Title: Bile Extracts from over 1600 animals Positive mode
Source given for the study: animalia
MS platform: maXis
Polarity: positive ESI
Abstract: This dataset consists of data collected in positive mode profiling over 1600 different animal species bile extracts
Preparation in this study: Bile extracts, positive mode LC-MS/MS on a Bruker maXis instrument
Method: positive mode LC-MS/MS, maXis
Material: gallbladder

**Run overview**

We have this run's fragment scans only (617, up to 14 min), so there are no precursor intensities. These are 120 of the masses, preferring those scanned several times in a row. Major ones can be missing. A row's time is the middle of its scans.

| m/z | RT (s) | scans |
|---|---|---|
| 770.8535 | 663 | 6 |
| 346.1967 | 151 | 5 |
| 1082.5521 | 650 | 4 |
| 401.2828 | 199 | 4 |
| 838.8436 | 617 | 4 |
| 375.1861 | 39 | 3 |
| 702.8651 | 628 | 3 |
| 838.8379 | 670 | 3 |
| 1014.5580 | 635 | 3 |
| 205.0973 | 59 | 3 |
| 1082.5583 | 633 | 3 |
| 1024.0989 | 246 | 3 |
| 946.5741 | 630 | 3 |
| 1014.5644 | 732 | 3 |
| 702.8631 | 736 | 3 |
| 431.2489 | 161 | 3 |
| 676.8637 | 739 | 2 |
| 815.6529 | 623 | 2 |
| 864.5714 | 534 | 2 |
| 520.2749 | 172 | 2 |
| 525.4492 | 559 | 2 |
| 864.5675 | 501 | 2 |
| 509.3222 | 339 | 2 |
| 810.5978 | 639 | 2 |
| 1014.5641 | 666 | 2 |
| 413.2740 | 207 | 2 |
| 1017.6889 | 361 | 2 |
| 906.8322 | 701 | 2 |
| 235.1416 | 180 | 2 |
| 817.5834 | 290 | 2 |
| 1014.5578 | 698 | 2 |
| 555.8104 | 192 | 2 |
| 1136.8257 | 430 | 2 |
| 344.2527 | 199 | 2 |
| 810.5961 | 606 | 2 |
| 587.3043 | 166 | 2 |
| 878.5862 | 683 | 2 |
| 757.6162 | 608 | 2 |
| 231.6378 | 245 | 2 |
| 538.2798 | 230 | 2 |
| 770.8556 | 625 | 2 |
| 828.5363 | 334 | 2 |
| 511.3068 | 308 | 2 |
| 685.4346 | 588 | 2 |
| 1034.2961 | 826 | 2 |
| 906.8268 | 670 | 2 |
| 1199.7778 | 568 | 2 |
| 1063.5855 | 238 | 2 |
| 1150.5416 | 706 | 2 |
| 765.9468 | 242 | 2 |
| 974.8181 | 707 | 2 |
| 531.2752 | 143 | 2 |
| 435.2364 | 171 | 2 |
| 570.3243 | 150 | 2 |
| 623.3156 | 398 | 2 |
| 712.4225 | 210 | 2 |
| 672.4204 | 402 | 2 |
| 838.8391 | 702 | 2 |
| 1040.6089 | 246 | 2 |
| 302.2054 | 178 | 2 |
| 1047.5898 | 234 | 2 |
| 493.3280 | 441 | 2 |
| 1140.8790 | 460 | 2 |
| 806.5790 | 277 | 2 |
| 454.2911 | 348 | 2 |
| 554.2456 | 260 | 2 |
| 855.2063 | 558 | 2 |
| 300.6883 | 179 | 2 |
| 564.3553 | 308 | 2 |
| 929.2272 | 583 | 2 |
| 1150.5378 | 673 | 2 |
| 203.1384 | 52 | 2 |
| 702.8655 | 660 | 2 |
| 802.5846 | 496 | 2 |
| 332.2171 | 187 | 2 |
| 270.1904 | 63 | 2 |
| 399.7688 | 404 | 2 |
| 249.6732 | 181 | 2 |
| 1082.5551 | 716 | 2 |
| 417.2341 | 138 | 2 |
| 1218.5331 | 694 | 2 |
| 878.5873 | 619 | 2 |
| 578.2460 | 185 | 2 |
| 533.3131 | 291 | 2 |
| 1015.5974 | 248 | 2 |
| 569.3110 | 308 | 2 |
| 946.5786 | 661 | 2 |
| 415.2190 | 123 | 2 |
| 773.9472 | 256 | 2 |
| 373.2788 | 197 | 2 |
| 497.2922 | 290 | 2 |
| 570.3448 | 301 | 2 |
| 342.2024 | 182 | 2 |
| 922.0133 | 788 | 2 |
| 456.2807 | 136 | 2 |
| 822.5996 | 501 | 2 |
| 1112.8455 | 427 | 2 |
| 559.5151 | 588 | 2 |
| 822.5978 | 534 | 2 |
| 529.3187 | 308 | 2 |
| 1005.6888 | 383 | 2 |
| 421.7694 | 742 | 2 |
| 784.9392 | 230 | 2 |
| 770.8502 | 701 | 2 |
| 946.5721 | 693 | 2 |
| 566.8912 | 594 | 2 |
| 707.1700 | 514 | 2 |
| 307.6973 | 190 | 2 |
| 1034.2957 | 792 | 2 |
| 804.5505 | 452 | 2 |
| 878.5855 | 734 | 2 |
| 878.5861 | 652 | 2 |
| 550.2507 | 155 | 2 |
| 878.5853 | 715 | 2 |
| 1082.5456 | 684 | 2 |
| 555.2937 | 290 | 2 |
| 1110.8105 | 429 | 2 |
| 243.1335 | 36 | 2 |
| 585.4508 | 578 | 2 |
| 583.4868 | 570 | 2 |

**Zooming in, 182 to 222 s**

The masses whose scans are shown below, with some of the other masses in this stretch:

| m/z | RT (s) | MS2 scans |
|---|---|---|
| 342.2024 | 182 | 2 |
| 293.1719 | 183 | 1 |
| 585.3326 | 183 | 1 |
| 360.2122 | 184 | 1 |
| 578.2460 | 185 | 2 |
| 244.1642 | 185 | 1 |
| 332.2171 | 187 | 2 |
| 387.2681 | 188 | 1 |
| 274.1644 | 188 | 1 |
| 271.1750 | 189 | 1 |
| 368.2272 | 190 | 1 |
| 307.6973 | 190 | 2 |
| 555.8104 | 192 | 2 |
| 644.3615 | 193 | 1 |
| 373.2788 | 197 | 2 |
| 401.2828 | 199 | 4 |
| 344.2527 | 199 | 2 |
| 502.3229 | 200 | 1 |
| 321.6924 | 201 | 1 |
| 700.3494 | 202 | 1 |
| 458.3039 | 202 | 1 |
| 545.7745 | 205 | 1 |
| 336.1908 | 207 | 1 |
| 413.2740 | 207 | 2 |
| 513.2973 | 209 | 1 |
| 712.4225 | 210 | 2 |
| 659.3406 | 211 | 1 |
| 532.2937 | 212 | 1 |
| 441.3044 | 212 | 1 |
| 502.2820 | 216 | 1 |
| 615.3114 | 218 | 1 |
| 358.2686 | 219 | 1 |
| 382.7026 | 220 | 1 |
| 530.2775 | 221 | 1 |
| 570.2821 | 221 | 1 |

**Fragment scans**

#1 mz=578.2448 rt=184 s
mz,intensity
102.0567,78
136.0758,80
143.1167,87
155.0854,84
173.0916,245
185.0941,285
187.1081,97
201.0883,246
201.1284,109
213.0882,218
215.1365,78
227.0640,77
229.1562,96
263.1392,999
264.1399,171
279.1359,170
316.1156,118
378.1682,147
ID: Tentative composition C26H44NO9S2+. A better scan would help confirm this.

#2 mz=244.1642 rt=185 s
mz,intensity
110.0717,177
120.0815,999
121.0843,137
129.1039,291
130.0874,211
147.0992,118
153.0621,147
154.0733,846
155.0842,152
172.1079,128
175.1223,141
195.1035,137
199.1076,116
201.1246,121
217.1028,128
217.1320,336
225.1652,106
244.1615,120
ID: Mass differences fit C2H7N to 199.1076.

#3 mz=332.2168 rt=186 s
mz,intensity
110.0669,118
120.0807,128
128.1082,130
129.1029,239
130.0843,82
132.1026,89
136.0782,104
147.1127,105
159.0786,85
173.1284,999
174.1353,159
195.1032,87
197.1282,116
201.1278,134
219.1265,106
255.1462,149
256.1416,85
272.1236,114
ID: Tentative composition C15H30N3O5+.
Ranked candidates for C15H29N3O5 [M+H]+:
- Thr-Val-Leu, CC(C)CC(NC(=O)C(NC(=O)C(N)C(C)O)C(C)C)C(=O)O: 15%
- Ser-Ile-Ile, CCC(C)C(NC(=O)C(NC(=O)C(N)CO)C(C)CC)C(=O)O: 9%
- Ser-Leu-Leu, CC(C)CC(NC(=O)C(CC(C)C)NC(=O)C(N)CO)C(=O)O: 9%
- Ser-Leu-Ile, CCC(C)C(NC(=O)C(CC(C)C)NC(=O)C(N)CO)C(=O)O: 5%
- Thr-Val-Ile, CCC(C)C(NC(=O)C(NC(=O)C(N)C(C)O)C(C)C)C(=O)O: 5%
- something else: 57%
Annotated peaks:
- m/z 255.1462 C13H21NO4+•
- m/z 219.1265 C13H17NO2+•
- m/z 201.1278 C14H17O+
- m/z 197.1282 C10H17N2O2+ (loss of C5H13NO3)
- m/z 173.1284 C8H17N2O2+ (loss of C7H13NO3)
- m/z 147.1127 C6H15N2O2+ (loss of C9H15NO3)
- m/z 132.1026 C6H14NO2+
- m/z 129.1029 C6H13N2O+
- m/z 120.0807 C8H10N+

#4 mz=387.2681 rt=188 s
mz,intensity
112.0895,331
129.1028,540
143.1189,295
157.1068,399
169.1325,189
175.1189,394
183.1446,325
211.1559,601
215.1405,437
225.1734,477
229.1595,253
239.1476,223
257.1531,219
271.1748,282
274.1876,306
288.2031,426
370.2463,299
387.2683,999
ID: Low-mass fragments fit 143.1189 C7H15N2O+, 129.1028 C6H13N2O+.

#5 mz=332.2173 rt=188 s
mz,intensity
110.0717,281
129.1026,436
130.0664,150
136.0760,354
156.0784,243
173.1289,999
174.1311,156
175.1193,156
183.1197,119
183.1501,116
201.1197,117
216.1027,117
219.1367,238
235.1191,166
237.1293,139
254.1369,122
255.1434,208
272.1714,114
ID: Tentative composition C15H30N3O5+. A better scan would help confirm this.
Ranked candidates for C15H29N3O5 [M+H]+:
- Ser-Leu-Leu, CC(C)CC(NC(=O)C(CC(C)C)NC(=O)C(N)CO)C(=O)O: 10%
- Ser-Ile-Ile, CCC(C)C(NC(=O)C(NC(=O)C(N)CO)C(C)CC)C(=O)O: 8%
- Thr-Val-Leu, CC(C)CC(NC(=O)C(NC(=O)C(N)C(C)O)C(C)C)C(=O)O: 7%
- Ser-Leu-Ile, CCC(C)C(NC(=O)C(CC(C)C)NC(=O)C(N)CO)C(=O)O: 5%
- Ser-Ile-Leu, CCC(C)C(NC(=O)C(N)CO)C(=O)NC(CC(C)C)C(=O)O: 3%
- something else: 67%
Annotated peaks:
- m/z 254.1369 C13H20NO4+
- m/z 235.1191 C13H17NO3+•
- m/z 219.1367 C14H19O2+
- m/z 183.1501 C10H19N2O+ (loss of C5H11NO4)
- m/z 173.1289 C8H17N2O2+ (loss of C7H13NO3)
- m/z 136.0760 C8H10NO+
- m/z 129.1026 C6H13N2O+
- m/z 110.0717 C5H8N3+

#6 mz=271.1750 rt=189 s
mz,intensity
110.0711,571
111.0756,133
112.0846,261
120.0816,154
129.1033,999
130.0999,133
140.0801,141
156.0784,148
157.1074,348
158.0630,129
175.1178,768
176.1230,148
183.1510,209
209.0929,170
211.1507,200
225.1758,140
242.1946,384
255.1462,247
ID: Low-mass fragments fit 129.1033 C6H13N2O+. Tentative formulas, best first: C12H23N4O3+, score 0.21.

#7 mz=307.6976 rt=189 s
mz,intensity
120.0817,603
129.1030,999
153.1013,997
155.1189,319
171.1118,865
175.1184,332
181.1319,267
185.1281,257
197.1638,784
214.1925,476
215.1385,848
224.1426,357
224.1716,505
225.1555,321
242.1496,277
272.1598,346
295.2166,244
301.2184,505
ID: No confident match or formula.

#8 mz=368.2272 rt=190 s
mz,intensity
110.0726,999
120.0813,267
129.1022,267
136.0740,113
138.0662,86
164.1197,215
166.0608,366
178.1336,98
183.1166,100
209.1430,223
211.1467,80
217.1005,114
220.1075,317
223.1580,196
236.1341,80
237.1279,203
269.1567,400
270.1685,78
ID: Tentative composition C17H30N5O4+.
Ranked candidates for C17H29N5O4 [M+H]+:
- CC(C)CC(NC(=O)C(Cc1cnc[nH]1)NC(=O)C(N)C(C)C)C(=O)O: 15%
- CCC(C)C(NC(=O)C(N)Cc1cnc[nH]1)C(=O)NC(C(=O)O)C(C)C: 11%
- CC(C)CC(N)C(=O)NC(Cc1cnc[nH]1)C(=O)NC(C(=O)O)C(C)C: 7%
- CCC(C)C(NC(=O)C(Cc1cnc[nH]1)NC(=O)C(N)C(C)C)C(=O)O: 7%
- CC(C)CC(NC(=O)C(N)Cc1cnc[nH]1)C(=O)NC(C(=O)O)C(C)C: 6%
- something else: 54%
Annotated peaks:
- m/z 236.1341 C7H18N5O4+ (loss of C10H12)
- m/z 223.1580 C13H21NO2+•
- m/z 220.1075 C11H14N3O2+ (loss of C6H16N2O2)
- m/z 183.1166 C14H15+
- m/z 178.1336 C10H16N3+ (loss of C7H14N2O4)
- m/z 166.0608 C7H8N3O2+
- m/z 164.1197 C11H16O+•
- m/z 138.0662 C6H8N3O+
- m/z 129.1022 C6H13N2O+
- m/z 120.0813 C8H10N+

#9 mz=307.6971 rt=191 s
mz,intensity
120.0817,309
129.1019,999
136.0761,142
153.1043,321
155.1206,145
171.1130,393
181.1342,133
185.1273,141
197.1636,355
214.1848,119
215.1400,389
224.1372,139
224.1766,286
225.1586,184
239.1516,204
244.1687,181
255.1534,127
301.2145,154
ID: No annotation.

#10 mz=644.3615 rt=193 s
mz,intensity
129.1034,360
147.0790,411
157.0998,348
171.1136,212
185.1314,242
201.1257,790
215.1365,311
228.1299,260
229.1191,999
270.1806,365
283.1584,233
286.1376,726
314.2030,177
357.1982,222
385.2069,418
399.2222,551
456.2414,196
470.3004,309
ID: Low-mass fragments fit 129.1034 C6H13N2O+.

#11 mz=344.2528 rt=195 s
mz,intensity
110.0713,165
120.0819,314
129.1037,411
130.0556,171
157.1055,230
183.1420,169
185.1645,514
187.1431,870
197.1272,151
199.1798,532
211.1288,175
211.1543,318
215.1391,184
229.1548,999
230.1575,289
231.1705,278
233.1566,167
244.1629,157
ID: Tentative composition C17H34N3O4+. A better scan would help confirm this.
Ranked candidates for C17H33N3O4 [M+H]+:
- Ile-Ile-Val, CCC(C)C(N)C(=O)NC(C(=O)NC(C(=O)O)C(C)C)C(C)CC: 7%
- Ile-Leu-Val, CCC(C)C(N)C(=O)NC(CC(C)C)C(=O)NC(C(=O)O)C(C)C: 7%
- Leu-Leu-Val, CC(C)CC(N)C(=O)NC(CC(C)C)C(=O)NC(C(=O)O)C(C)C: 6%
- Leu-Val-Leu, CC(C)CC(N)C(=O)NC(C(=O)NC(CC(C)C)C(=O)O)C(C)C: 3%
- Leu-Ile-Val, CCC(C)C(NC(=O)C(N)CC(C)C)C(=O)NC(C(=O)O)C(C)C: 3%
- something else: 74%
Annotated peaks:
- m/z 231.1705 C11H23N2O3+ (loss of C6H11NO)
- m/z 229.1548 C11H21N2O3+ (loss of C6H13NO)
- m/z 215.1391 C10H19N2O3+ (loss of C7H15NO)
- m/z 199.1798 C11H23N2O+ (loss of C6H11NO3)
- m/z 197.1272 C10H17N2O2+ (loss of C7H17NO2)
- m/z 187.1431 C9H19N2O2+ (loss of C8H15NO2)
- m/z 185.1645 C10H21N2O+ (loss of C7H13NO3)
- m/z 120.0819 C8H10N+
- m/z 110.0713 C5H8N3+

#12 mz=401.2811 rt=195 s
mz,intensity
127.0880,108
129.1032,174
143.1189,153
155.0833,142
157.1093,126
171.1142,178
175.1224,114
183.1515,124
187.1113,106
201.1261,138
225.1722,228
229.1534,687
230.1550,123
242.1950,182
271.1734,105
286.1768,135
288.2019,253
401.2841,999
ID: Low-mass fragments fit 143.1189 C7H15N2O+, 129.1032 C6H13N2O+.

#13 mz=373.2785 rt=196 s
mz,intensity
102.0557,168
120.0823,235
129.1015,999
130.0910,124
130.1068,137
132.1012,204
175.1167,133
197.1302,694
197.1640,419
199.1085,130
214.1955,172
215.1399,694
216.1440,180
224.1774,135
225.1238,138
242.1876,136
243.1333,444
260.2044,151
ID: Tentative composition C18H37N4O4+. A better scan would help confirm this.
Ranked candidates for C18H36N4O4 [M+H]+:
- Lys-Ile-Ile, CCC(C)C(NC(=O)C(NC(=O)C(N)CCCCN)C(C)CC)C(=O)O: 8%
- Lys-Leu-Leu, CC(C)CC(NC(=O)C(CC(C)C)NC(=O)C(N)CCCCN)C(=O)O: 8%
- Lys-Ile-Leu, CCC(C)C(NC(=O)C(N)CCCCN)C(=O)NC(CC(C)C)C(=O)O: 6%
- Ile-Lys-Ile, CCC(C)C(N)C(=O)NC(CCCCN)C(=O)NC(C(=O)O)C(C)CC: 6%
- Lys-Leu-Ile, CCC(C)C(NC(=O)C(CC(C)C)NC(=O)C(N)CCCCN)C(=O)O: 5%
- something else: 67%
Annotated peaks:
- m/z 243.1333 C11H19N2O4+ (loss of C7H18N2)
- m/z 215.1399 C10H19N2O3+ (loss of C8H18N2O)
- m/z 199.1085 C9H15N2O3+ (loss of C9H22N2O)
- m/z 197.1640 C11H21N2O+ (loss of C7H16N2O3)
- m/z 132.1012 C6H14NO2+
- m/z 129.1015 C6H13N2O+
- m/z 102.0557 C4H8NO2+

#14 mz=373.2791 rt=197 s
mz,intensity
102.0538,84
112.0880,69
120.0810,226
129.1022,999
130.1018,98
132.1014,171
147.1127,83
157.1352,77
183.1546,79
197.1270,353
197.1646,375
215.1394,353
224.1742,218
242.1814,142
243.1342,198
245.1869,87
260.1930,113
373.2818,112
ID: Likely formula C18H36N4O4 ([M+H]+, ion C18H37N4O4+).
Ranked candidates for C18H36N4O4 [M+H]+:
- Lys-Ile-Ile, CCC(C)C(NC(=O)C(NC(=O)C(N)CCCCN)C(C)CC)C(=O)O: 10%
- Lys-Leu-Leu, CC(C)CC(NC(=O)C(CC(C)C)NC(=O)C(N)CCCCN)C(=O)O: 9%
- Lys-Ile-Leu, CCC(C)C(NC(=O)C(N)CCCCN)C(=O)NC(CC(C)C)C(=O)O: 8%
- Ile-Lys-Ile, CCC(C)C(N)C(=O)NC(CCCCN)C(=O)NC(C(=O)O)C(C)CC: 8%
- Lys-Leu-Ile, CCC(C)C(NC(=O)C(CC(C)C)NC(=O)C(N)CCCCN)C(=O)O: 6%
- something else: 59%
Annotated peaks:
- m/z 373.2818 C18H37N4O4+ precursor
- m/z 245.1869 C12H25N2O3+ (loss of C6H12N2O)
- m/z 243.1342 C11H19N2O4+ (loss of C7H18N2)
- m/z 224.1742 C12H22N3O+ (loss of C6H15NO3)
- m/z 215.1394 C10H19N2O3+ (loss of C8H18N2O)
- m/z 197.1646 C11H21N2O+ (loss of C7H16N2O3)
- m/z 197.1270 C10H17N2O2+ (loss of C8H20N2O2)
- m/z 147.1127 C6H15N2O2+
- m/z 132.1014 C6H14NO2+
- m/z 129.1022 C6H13N2O+
- m/z 120.0810 C8H10N+

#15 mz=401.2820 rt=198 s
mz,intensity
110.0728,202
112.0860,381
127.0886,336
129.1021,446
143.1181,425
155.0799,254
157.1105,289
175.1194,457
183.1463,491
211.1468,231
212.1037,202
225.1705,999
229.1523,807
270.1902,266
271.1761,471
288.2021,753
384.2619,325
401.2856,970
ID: [M+H]+ of C18H36N6O4; a weak lead is Leu-Arg-Ile, CCC(C)C(NC(=O)C(CCCN=C(N)N)NC(=O)C(N)CC(C)C)C(=O)O or something close to it. Class: Polypeptides.
Annotated peaks:
- m/z 401.2856 C18H37N6O4+ precursor
- m/z 384.2619 C18H34N5O4+ (loss of NH3)
- m/z 288.2021 C12H26N5O3+ (loss of C6H11NO)
- m/z 271.1761 C12H23N4O3+ (loss of C6H14N2O)
- m/z 270.1902 C12H24N5O2+ (loss of C6H13NO2)
- m/z 225.1705 C11H21N4O+ (loss of C7H16N2O3)
- m/z 212.1037 C9H14N3O3+ (loss of C9H23N3O)
- m/z 175.1194 C6H15N4O2+
- m/z 155.0799 C5H9N5O+•
- m/z 143.1181 C7H15N2O+
- m/z 129.1021 C6H13N2O+
- m/z 112.0860 C5H10N3+

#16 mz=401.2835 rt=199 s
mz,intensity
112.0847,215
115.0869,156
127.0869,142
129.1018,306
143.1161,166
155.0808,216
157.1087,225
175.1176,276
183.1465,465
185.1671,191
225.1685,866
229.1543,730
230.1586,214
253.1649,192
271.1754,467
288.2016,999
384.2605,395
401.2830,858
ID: Low-mass fragments fit 115.0869 C5H11N2O+.

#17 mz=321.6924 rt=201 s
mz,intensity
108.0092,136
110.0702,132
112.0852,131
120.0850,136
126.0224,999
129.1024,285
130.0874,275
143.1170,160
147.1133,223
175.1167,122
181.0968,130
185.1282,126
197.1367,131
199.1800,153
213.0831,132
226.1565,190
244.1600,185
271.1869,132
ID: No confident match or formula.

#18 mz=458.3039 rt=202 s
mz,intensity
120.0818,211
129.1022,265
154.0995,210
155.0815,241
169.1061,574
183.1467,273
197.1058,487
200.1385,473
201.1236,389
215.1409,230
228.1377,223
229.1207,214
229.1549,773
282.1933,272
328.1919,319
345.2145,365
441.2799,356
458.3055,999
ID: Mass differences fit NH3 to 441.2799. Low-mass fragments fit 120.0818 C8H10N+. Often a marker: 120.0818 (phenylalanine immonium); isomers are possible.

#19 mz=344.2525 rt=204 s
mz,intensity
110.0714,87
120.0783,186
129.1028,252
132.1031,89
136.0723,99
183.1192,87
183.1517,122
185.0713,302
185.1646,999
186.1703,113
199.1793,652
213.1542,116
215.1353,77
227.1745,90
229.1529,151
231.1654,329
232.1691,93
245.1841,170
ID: Likely formula C17H33N3O4 ([M+H]+, ion C17H34N3O4+).
Ranked candidates for C17H33N3O4 [M+H]+:
- Val-Ile-Ile, CCC(C)C(NC(=O)C(NC(=O)C(N)C(C)C)C(C)CC)C(=O)O: 23%
- Val-Leu-Ile, CCC(C)C(NC(=O)C(CC(C)C)NC(=O)C(N)C(C)C)C(=O)O: 12%
- Leu-Val-Ile, CCC(C)C(NC(=O)C(NC(=O)C(N)CC(C)C)C(C)C)C(=O)O: 4%
- Ile-Val-Ile, CCC(C)C(N)C(=O)NC(C(=O)NC(C(=O)O)C(C)CC)C(C)C: 4%
- Ile-Ile-Val, CCC(C)C(N)C(=O)NC(C(=O)NC(C(=O)O)C(C)C)C(C)CC: 3%
- something else: 54%
Annotated peaks:
- m/z 245.1841 C12H25N2O3+ (loss of C5H9NO)
- m/z 229.1529 C11H21N2O3+ (loss of C6H13NO)
- m/z 227.1745 C12H23N2O2+ (loss of C5H11NO2)
- m/z 199.1793 C11H23N2O+ (loss of C6H11NO3)
- m/z 185.1646 C10H21N2O+ (loss of C7H13NO3)
- m/z 136.0723 C3H10N3O3+
- m/z 129.1028 C6H13N2O+
- m/z 110.0714 C5H8N3+

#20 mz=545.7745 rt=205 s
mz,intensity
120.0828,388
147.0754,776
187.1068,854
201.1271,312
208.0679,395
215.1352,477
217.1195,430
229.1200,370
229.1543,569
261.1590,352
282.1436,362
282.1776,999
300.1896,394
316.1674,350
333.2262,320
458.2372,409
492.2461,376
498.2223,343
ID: Low-mass fragments fit 147.0754 C5H11N2O3+.

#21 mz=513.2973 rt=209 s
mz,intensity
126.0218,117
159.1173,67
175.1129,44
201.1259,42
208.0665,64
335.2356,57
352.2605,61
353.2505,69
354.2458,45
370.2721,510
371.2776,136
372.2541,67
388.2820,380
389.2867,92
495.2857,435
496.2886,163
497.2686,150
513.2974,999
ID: Tentative composition C26H45N2O6S+.
Annotated peaks:
- m/z 513.2974 C26H45N2O6S+ precursor
- m/z 497.2686 C25H41N2O6S+ (loss of CH4)
- m/z 495.2857 C26H43N2O5S+ (loss of H2O)
- m/z 370.2721 C24H36NO2+
- m/z 354.2458 C20H36NO2S+ (loss of C6H9NO4)
- m/z 353.2505 C21H37O2S+ (loss of C5H8N2O4)
- m/z 208.0665 C10H12N2OS+•
- m/z 201.1259 C14H17O+
- m/z 175.1129 C12H15O+
- m/z 159.1173 C12H15+
- m/z 126.0218 C2H8NO3S+

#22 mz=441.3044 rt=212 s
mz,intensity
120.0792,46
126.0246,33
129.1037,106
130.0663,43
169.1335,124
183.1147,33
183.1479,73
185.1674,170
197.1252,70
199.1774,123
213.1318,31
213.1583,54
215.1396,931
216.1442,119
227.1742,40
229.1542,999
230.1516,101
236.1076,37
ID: Likely formula C22H40N4O5 ([M+H]+, ion C22H41N4O5+).
Annotated peaks:
- m/z 229.1542 C11H21N2O3+
- m/z 215.1396 C10H19N2O3+
- m/z 213.1583 C11H21N2O2+
- m/z 197.1252 C5H17N4O4+
- m/z 183.1479 C10H19N2O+
- m/z 169.1335 C9H17N2O+

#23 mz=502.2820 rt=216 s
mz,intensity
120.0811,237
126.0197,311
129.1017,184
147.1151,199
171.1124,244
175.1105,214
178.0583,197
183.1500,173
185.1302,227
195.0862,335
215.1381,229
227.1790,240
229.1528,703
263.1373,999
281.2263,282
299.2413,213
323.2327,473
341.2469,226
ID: Likely CC(CC(=O)NCCS(=O)(=O)O)C1CCC2C3C(O)CC4CC(O)CCC4(C)C3CC(O)C12C or a close isomer (C25H43NO7S, [M+H]+).
Ranked candidates for C25H43NO7S [M+H]+:
- CC(CC(=O)NCCS(=O)(=O)O)C1CCC2C3C(O)CC4CC(O)CCC4(C)C3CC(O)C12C: 24%
- CC(CCC(=O)NCS(=O)(=O)O)C1CCC2C3C(O)CC4CC(O)CCC4(C)C3CC(O)C12C: 8%
- CC12CCC(O)CC1CC(O)C1C2CC(O)C2(C)C(CCCC(=O)NCCS(=O)(=O)O)CCC12: 6%
- something else: 62%
Annotated peaks:
- m/z 341.2469 C23H33O2+
- m/z 299.2413 C18H35OS+
- m/z 227.1790 C17H23+
- m/z 195.0862 C7H15O6+
- m/z 175.1105 C12H15O+
- m/z 120.0811 C8H10N+

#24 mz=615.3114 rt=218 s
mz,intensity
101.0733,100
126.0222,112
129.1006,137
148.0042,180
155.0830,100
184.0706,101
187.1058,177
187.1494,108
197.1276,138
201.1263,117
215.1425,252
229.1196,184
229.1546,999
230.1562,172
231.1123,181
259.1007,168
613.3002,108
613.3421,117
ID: Unknown.

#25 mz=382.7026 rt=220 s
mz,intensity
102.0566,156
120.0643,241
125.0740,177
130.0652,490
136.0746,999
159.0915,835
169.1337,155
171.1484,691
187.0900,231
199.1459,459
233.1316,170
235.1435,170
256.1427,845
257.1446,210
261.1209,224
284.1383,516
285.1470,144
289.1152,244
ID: Low-mass fragments fit 159.0915 C10H11N2+, 130.0652 C9H8N+, 120.0643 C4H10NO3+. Often a marker: 159.0915 (tryptophan immonium), 130.0652 (indole methylene); isomers are possible.

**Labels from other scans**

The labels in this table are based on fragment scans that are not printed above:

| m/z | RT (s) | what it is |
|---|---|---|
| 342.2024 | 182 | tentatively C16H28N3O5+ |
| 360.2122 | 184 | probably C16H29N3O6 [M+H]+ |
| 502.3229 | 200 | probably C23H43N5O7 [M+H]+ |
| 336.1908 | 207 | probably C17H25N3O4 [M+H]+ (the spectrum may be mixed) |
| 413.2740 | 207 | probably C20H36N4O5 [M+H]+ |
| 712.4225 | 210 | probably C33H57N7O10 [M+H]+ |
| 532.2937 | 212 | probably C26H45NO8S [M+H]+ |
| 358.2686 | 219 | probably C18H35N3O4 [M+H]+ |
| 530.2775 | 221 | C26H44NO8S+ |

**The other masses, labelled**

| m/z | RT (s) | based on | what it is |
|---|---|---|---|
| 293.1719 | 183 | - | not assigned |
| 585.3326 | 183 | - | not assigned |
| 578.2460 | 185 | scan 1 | tentatively C26H44NO9S2+ |
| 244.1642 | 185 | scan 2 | not assigned |
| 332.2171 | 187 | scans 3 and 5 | tentatively C15H30N3O5+ |
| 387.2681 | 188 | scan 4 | not assigned |
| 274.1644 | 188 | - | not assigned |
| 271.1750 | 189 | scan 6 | not assigned |
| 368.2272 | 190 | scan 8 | tentatively C17H30N5O4+ |
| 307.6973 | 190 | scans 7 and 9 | not assigned |
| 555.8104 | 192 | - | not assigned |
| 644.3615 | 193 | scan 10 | not assigned |
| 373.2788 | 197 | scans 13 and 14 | probably C18H36N4O4 [M+H]+ |
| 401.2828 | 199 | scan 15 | tentatively Leu-Arg-Ile or an isomer, C18H36N6O4 [M+H]+ |
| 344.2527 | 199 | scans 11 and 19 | probably C17H33N3O4 [M+H]+ |
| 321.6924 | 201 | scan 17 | not assigned |
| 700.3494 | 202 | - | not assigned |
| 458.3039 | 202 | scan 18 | not assigned |
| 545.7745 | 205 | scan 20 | not assigned |
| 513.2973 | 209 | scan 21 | tentatively C26H45N2O6S+ |
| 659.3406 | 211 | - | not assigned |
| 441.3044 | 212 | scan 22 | probably C22H40N4O5 [M+H]+ |
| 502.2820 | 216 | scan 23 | likely CC(CC(=O)NCCS(=O)(=O)O)C1CCC2C3C(O)CC4CC(O)CCC4(C)C3CC(O)C12C or an isomer, C25H43NO7S [M+H]+ |
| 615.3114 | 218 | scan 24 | not assigned |
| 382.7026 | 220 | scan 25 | not assigned |
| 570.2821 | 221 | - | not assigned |